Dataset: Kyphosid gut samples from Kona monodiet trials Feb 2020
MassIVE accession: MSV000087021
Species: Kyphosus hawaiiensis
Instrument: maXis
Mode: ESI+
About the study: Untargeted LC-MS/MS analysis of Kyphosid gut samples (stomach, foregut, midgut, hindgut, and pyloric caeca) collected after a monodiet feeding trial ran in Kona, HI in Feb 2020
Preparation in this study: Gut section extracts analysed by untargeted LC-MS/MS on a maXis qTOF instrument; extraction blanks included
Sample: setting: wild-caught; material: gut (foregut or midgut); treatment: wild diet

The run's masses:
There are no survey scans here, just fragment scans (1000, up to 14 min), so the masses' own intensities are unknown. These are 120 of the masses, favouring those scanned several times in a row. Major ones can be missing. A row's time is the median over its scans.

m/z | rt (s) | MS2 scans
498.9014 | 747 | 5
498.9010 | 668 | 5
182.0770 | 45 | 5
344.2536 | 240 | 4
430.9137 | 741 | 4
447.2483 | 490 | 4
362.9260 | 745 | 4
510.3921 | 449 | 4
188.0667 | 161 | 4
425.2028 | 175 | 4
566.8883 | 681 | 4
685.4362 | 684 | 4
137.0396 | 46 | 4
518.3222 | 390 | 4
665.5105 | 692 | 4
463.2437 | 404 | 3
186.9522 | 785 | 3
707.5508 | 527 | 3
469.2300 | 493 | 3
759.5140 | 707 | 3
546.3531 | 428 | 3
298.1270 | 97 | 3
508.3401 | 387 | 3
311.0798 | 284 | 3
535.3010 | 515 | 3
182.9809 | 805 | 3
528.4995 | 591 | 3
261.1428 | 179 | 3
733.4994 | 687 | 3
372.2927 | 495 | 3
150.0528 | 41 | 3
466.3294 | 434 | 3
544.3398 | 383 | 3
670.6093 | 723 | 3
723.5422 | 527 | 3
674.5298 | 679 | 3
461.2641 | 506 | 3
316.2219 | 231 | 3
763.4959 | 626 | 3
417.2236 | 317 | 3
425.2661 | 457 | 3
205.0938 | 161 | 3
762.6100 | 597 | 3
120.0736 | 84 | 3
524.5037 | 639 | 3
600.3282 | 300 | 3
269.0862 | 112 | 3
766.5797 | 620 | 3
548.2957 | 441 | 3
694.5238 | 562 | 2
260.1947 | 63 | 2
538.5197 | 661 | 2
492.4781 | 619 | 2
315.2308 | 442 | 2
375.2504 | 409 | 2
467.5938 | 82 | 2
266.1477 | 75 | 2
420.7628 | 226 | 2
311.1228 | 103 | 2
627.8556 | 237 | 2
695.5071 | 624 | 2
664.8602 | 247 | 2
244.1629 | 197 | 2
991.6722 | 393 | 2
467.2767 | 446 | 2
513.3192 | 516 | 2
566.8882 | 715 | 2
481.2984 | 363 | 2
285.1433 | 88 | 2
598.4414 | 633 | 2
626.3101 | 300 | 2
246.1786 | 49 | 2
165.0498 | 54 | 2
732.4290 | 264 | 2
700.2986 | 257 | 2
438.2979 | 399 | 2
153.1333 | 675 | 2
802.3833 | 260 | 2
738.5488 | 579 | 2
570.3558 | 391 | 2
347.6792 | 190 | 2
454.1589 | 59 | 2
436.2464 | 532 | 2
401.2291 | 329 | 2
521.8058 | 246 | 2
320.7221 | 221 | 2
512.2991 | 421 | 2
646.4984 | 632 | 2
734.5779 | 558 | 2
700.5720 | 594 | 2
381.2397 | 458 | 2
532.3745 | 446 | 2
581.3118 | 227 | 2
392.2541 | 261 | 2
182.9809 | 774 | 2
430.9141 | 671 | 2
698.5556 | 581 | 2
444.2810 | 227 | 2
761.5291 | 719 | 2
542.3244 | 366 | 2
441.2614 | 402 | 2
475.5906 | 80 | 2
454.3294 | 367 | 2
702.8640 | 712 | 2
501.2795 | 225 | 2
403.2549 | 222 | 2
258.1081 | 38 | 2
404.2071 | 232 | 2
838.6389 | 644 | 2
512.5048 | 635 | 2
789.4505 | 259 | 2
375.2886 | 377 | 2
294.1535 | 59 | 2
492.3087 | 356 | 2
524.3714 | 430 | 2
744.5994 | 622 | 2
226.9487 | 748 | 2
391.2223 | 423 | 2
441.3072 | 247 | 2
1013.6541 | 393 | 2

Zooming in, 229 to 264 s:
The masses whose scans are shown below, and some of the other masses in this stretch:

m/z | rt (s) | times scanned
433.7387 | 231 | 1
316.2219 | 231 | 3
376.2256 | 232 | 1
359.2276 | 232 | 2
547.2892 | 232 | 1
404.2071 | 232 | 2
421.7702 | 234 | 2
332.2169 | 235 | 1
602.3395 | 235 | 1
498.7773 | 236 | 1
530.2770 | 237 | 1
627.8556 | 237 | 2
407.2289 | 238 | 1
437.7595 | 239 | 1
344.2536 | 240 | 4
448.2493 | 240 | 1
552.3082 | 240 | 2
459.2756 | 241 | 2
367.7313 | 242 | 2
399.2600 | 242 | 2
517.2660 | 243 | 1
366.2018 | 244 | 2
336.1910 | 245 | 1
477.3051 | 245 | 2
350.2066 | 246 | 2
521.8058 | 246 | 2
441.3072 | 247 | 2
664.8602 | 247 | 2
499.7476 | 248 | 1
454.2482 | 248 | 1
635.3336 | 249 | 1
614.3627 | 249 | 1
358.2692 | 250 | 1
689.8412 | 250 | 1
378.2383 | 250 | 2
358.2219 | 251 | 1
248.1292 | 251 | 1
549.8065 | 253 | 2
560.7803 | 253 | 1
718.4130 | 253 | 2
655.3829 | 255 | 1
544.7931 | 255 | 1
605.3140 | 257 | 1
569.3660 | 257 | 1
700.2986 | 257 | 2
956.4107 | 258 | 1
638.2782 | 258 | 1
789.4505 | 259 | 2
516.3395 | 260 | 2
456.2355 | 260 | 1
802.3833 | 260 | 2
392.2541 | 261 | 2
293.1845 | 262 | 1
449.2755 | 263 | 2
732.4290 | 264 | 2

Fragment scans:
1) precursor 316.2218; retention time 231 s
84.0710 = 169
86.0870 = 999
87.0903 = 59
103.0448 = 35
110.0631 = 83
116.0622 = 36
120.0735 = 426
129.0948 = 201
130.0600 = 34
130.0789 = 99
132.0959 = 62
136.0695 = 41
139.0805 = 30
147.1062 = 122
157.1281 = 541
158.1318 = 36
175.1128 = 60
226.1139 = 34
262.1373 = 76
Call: Ion formula probably C15H30N3O4+. A better scan would help confirm this. Some main peaks are unassigned, so the spectrum may be mixed.

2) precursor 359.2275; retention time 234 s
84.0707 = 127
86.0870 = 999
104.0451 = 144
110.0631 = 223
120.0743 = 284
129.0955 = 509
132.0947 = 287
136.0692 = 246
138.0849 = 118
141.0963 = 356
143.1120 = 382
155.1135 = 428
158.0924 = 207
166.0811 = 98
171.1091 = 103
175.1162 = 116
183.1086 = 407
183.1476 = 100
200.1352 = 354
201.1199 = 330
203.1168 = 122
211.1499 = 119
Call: Ion formula probably C16H31N4O5+. A better scan would help confirm this. Some main peaks are unassigned, so the spectrum may be mixed.

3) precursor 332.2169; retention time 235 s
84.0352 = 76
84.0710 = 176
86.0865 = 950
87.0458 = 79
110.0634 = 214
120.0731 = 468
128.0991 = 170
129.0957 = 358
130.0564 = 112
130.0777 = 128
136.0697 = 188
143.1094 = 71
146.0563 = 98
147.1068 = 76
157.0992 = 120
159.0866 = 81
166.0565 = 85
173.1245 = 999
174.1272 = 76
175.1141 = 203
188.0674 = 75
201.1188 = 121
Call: Ion formula probably C15H30N3O5+. A better scan would help confirm this. Some main peaks are unassigned, so the spectrum may be mixed.

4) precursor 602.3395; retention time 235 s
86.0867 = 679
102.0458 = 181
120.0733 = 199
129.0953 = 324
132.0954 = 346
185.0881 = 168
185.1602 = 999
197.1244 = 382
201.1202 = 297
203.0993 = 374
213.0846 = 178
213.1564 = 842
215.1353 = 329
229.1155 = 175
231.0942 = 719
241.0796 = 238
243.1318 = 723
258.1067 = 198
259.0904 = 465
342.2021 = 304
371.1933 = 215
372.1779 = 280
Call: Composition C27H48N5O10+; not identified further. A better scan would help confirm this.

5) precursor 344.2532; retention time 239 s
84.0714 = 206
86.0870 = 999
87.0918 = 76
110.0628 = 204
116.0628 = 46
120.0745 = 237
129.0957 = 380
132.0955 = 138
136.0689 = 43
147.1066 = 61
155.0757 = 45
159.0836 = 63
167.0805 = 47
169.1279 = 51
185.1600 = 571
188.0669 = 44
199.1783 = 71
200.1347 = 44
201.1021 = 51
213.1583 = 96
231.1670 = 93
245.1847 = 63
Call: Ion formula probably C17H34N3O4+. A better scan would help confirm this. Some main peaks are unassigned, so the spectrum may be mixed.

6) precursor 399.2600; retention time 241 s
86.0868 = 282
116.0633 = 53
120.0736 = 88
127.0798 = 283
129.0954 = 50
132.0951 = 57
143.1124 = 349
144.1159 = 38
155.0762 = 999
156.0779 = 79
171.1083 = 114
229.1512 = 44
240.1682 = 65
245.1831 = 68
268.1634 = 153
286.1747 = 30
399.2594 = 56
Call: Composition C19H35N4O5+; not identified further. A better scan would help confirm this.

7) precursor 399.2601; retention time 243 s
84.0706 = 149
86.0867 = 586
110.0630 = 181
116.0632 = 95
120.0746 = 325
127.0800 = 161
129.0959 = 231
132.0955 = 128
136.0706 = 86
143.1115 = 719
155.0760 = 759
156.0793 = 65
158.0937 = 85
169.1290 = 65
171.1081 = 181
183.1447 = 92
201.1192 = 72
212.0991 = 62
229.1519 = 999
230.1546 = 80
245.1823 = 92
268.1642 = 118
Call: Composition C19H35N4O5+; not identified further. A better scan would help confirm this. Some main peaks are unassigned, so the spectrum may be mixed.

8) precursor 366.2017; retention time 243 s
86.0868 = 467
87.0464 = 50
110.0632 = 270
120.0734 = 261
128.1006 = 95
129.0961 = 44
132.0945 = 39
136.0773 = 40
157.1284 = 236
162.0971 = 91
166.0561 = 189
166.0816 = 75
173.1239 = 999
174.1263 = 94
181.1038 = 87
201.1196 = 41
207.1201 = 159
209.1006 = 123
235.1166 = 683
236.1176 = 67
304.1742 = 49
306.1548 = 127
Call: Ion formula probably C18H28N3O5+. A better scan would help confirm this. Some main peaks are unassigned, so the spectrum may be mixed.

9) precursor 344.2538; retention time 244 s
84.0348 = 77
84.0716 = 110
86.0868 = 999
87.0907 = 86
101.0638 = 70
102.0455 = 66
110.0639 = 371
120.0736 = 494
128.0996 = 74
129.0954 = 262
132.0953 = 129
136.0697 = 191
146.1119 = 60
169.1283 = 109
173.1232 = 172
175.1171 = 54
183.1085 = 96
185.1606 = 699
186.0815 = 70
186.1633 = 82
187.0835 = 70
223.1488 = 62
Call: Ion formula probably C17H34N3O4+. A better scan would help confirm this. Some main peaks are unassigned, so the spectrum may be mixed.

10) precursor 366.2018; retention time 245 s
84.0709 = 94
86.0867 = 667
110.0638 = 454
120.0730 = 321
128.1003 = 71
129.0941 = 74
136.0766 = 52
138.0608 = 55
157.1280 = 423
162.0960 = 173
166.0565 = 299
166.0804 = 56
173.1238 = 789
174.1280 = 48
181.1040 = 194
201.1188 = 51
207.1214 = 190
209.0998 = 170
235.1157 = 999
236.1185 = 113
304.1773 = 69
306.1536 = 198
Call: Composition C18H28N3O5+; not identified further. A better scan would help confirm this. Some main peaks are unassigned, so the spectrum may be mixed.

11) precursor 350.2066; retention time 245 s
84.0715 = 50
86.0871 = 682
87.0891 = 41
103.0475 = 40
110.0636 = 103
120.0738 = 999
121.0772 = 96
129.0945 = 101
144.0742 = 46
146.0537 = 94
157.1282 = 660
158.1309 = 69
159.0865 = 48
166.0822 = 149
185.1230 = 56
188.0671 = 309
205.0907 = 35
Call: Ion formula probably C18H28N3O4+. A better scan would help confirm this. Some main peaks are unassigned, so the spectrum may be mixed.

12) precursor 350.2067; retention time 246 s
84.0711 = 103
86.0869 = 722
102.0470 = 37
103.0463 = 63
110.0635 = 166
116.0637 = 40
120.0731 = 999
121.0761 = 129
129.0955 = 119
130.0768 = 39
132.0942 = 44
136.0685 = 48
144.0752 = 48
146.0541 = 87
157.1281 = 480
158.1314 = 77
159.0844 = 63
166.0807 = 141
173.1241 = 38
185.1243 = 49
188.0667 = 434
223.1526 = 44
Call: Ion formula probably C18H28N3O4+. A better scan would help confirm this. Some main peaks are unassigned, so the spectrum may be mixed.

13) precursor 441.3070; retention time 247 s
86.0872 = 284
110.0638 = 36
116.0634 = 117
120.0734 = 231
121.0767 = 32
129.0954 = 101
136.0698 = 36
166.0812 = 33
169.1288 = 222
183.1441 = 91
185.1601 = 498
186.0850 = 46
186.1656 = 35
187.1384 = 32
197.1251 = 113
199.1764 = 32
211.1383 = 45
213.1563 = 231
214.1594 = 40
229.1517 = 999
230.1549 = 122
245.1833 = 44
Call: Composition C22H41N4O5+; not identified further. A better scan would help confirm this. Some main peaks are unassigned, so the spectrum may be mixed.

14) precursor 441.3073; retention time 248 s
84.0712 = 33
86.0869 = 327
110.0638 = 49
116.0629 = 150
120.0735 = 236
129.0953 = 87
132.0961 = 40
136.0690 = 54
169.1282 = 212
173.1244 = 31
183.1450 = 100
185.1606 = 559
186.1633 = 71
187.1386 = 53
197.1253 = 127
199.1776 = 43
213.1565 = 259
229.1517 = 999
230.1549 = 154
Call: Composition C22H41N4O5+; not identified further. A better scan would help confirm this. Some main peaks are unassigned, so the spectrum may be mixed.

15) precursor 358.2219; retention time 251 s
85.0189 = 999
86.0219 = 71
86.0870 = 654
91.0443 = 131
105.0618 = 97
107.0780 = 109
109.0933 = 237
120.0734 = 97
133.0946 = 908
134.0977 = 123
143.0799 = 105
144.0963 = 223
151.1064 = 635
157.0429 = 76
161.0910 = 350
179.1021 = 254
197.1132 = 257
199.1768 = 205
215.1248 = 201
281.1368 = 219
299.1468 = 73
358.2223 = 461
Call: Ion formula probably C18H32NO6+. A better scan would help confirm this. Some main peaks are unassigned, so the spectrum may be mixed.

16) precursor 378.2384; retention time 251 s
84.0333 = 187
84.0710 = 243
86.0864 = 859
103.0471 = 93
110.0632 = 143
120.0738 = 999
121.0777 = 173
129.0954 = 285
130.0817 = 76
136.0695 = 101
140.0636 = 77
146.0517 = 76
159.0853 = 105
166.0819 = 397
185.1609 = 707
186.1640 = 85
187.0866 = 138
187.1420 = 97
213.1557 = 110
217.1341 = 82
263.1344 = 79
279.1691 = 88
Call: Composition C20H32N3O4+; not identified further. A better scan would help confirm this. Some main peaks are unassigned, so the spectrum may be mixed.

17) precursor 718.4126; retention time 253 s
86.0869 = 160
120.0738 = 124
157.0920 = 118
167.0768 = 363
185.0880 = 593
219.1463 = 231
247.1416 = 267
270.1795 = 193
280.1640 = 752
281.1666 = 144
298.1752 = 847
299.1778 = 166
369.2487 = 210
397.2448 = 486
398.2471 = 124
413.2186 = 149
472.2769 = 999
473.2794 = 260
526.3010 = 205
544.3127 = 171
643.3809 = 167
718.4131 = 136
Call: C35H56N7O9+; most likely C35H55N7O9 as [M+H]+. No structure assigned. Confidence 0.95.
Peak formulas, by exact mass: 270.1795 = C11H22N6O2+• | 298.1752 = C14H24N3O4+ | 472.2769 = C21H38N5O7+ | 544.3127 = C28H42N5O6+ loss of C7H14N2O3 | 643.3809 = C33H51N6O7+ loss of C2H5NO2 | 718.4131 = precursor
Ranked candidates for C35H55N7O9 [M+H]+: CC(C)CC(NC(=O)C(CO)NC(=O)C1CCCN1C(=O)C(Cc1ccccc1)NC(=O)C(N)C(C)C)C(=O)NC(C(=O)NCC(=O)O)C(C)C (in silico): 14% | not listed: 86%

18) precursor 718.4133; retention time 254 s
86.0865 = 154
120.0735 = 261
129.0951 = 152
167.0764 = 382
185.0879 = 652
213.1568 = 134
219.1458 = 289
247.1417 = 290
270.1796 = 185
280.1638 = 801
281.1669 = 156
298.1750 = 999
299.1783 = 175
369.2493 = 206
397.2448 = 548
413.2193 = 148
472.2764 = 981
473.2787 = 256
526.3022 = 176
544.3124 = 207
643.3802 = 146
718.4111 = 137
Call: C35H56N7O9+; most likely C35H55N7O9 as [M+H]+. No structure assigned. Confidence 0.95.
Peak formulas, by exact mass: 219.1458 = C8H19N4O3+ | 270.1796 = C11H22N6O2+• | 472.2764 = C21H38N5O7+ | 544.3124 = C28H42N5O6+ loss of C7H14N2O3 | 643.3802 = C33H51N6O7+ loss of C2H5NO2 | 718.4111 = precursor
Ranked candidates for C35H55N7O9 [M+H]+: CC(C)CC(NC(=O)C(CO)NC(=O)C1CCCN1C(=O)C(Cc1ccccc1)NC(=O)C(N)C(C)C)C(=O)NC(C(=O)NCC(=O)O)C(C)C (in silico): 14% | not listed: 86%

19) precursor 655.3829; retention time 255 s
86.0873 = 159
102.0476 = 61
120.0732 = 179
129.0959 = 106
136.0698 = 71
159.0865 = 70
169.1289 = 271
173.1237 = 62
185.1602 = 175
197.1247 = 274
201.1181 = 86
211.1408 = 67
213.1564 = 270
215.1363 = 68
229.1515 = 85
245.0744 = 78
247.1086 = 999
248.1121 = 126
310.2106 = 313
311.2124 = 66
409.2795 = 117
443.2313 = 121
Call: Ion formula probably C31H55N6O7S+. Confidence 0.73.
Peak formulas, by exact mass: 197.1247 = C5H17N4O4+ | 211.1408 = C6H19N4O4+ | 245.0744 = C13H13N2OS+ | 247.1086 = C13H15N2O3+ | 443.2313 = C20H35N4O5S+

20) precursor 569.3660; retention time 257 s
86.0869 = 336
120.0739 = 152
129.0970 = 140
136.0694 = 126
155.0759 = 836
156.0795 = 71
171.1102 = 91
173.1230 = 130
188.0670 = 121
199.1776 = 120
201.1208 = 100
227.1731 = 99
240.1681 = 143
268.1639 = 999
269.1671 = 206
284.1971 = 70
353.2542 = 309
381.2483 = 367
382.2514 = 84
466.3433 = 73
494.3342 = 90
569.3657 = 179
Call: C27H49N6O7+; most likely C27H48N6O7 as [M+H]+. No structure assigned. A better scan would help confirm this. Confidence 0.70.
Peak formulas, by exact mass: 188.0670 = C6H10N3O4+ | 240.1681 = C7H22N5O4+ | 284.1971 = C14H26N3O3+ | 381.2483 = C19H33N4O4+ loss of C8H16N2O3 | 494.3342 = C25H44N5O5+ loss of C2H5NO2 | 569.3657 = precursor

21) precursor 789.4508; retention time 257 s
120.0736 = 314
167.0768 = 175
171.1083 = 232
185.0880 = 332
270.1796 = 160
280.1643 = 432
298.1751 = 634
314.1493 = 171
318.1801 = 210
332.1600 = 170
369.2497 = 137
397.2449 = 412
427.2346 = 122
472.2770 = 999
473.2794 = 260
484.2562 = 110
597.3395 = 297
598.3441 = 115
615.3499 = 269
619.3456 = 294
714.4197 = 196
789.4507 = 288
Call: C38H61N8O10+; most likely C38H60N8O10 as [M+H]+. No structure assigned. Confidence 0.95.
Peak formulas, by exact mass: 270.1796 = C11H22N6O2+• | 314.1493 = C17H20N3O3+ | 332.1600 = C17H22N3O4+ | 472.2770 = C21H38N5O7+ | 714.4197 = C36H56N7O8+ loss of C2H5NO2 | 789.4507 = precursor

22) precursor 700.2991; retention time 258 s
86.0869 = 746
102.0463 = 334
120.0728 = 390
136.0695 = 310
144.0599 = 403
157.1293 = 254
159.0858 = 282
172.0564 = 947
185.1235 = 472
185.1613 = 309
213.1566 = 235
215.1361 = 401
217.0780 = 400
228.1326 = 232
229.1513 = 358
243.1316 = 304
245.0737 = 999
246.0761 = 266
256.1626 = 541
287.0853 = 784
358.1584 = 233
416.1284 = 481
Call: No confident match or formula.

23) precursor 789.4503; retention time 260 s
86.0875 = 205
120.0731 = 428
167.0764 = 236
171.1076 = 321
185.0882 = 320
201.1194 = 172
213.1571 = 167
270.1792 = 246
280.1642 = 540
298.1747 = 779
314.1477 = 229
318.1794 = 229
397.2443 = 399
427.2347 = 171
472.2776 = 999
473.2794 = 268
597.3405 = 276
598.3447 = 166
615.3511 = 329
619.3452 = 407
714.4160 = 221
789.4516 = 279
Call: C38H61N8O10+; most likely C38H60N8O10 as [M+H]+. No structure assigned. Confidence 0.94. Class: Polypeptides.
Peak formulas, by exact mass: 270.1792 = C11H22N6O2+• | 472.2776 = C21H38N5O7+ | 598.3447 = C28H48N5O9+ loss of C10H13N3O | 714.4160 = C36H56N7O8+ loss of C2H5NO2 | 789.4516 = precursor

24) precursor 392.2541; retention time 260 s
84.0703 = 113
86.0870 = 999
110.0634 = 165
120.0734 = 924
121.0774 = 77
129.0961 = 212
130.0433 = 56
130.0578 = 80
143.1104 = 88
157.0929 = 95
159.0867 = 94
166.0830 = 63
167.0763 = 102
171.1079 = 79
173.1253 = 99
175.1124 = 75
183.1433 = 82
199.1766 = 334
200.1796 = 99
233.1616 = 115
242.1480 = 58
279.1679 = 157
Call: Ion formula probably C21H34N3O4+. A better scan would help confirm this. Some main peaks are unassigned, so the spectrum may be mixed.

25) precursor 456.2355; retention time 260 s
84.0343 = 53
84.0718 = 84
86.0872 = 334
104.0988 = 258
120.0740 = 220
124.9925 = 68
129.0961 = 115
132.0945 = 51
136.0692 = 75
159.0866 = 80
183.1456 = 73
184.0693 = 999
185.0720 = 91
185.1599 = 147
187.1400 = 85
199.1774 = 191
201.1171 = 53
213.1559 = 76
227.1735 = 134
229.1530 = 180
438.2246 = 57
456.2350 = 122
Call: Composition C19H39NO9P+; not identified further. A better scan would help confirm this. Some main peaks are unassigned, so the spectrum may be mixed.

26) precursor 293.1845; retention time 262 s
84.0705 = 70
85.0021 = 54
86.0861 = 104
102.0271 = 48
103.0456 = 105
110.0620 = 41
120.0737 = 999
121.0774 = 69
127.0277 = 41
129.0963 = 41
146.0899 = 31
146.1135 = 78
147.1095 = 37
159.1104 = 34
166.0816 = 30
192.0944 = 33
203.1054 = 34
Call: Ion formula probably C16H25N2O3+. A better scan would help confirm this. Some main peaks are unassigned, so the spectrum may be mixed.

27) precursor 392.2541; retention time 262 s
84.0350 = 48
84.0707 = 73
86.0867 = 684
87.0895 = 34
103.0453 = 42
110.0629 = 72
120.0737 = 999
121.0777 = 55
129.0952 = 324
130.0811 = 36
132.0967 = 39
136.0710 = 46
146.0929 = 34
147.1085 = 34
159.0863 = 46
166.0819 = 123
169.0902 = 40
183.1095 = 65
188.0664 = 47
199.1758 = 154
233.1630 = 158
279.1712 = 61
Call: Composition C21H34N3O4+; not identified further. A better scan would help confirm this. Some main peaks are unassigned, so the spectrum may be mixed.

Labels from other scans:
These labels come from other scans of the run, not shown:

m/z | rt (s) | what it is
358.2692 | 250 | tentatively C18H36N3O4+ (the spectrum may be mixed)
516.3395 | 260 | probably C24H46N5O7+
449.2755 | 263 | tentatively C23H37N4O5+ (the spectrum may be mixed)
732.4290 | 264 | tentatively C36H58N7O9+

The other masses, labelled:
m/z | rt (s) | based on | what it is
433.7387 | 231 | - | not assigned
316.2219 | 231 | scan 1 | tentatively C15H30N3O4+ (the spectrum may be mixed)
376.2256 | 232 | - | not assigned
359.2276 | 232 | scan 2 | tentatively C16H31N4O5+ (the spectrum may be mixed)
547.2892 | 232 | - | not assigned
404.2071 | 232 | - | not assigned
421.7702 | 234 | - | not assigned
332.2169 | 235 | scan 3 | tentatively C15H30N3O5+ (the spectrum may be mixed)
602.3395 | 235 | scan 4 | probably C27H48N5O10+
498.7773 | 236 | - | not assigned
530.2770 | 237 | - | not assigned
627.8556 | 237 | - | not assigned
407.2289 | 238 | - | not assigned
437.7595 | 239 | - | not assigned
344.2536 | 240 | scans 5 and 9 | tentatively C17H34N3O4+ (the spectrum may be mixed)
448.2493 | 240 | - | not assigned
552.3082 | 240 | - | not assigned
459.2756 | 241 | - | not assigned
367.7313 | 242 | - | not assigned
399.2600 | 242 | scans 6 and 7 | probably C19H35N4O5+
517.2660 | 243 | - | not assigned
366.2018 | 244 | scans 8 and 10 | tentatively C18H28N3O5+ (the spectrum may be mixed)
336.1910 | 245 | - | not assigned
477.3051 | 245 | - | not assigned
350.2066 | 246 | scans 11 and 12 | tentatively C18H28N3O4+ (the spectrum may be mixed)
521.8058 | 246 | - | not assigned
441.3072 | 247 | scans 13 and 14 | probably C22H41N4O5+ (the spectrum may be mixed)
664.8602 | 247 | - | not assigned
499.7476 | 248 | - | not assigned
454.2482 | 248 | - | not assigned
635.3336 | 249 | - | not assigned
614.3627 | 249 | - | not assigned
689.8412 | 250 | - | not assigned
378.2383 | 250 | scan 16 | probably C20H32N3O4+ (the spectrum may be mixed)
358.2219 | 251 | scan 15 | tentatively C18H32NO6+ (the spectrum may be mixed)
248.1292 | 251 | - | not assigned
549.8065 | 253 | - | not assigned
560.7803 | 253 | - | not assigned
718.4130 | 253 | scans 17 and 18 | probably C35H55N7O9 [M+H]+
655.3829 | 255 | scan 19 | tentatively C31H55N6O7S+
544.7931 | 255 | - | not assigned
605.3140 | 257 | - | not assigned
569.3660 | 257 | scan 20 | probably C27H48N6O7 [M+H]+
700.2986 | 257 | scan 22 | not assigned
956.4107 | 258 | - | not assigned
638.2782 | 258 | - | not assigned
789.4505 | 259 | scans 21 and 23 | probably C38H60N8O10 [M+H]+
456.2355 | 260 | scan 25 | probably C19H39NO9P+ (the spectrum may be mixed)
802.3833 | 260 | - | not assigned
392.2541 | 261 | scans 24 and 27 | tentatively C21H34N3O4+ (the spectrum may be mixed)
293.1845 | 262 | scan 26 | tentatively C16H25N2O3+ (the spectrum may be mixed)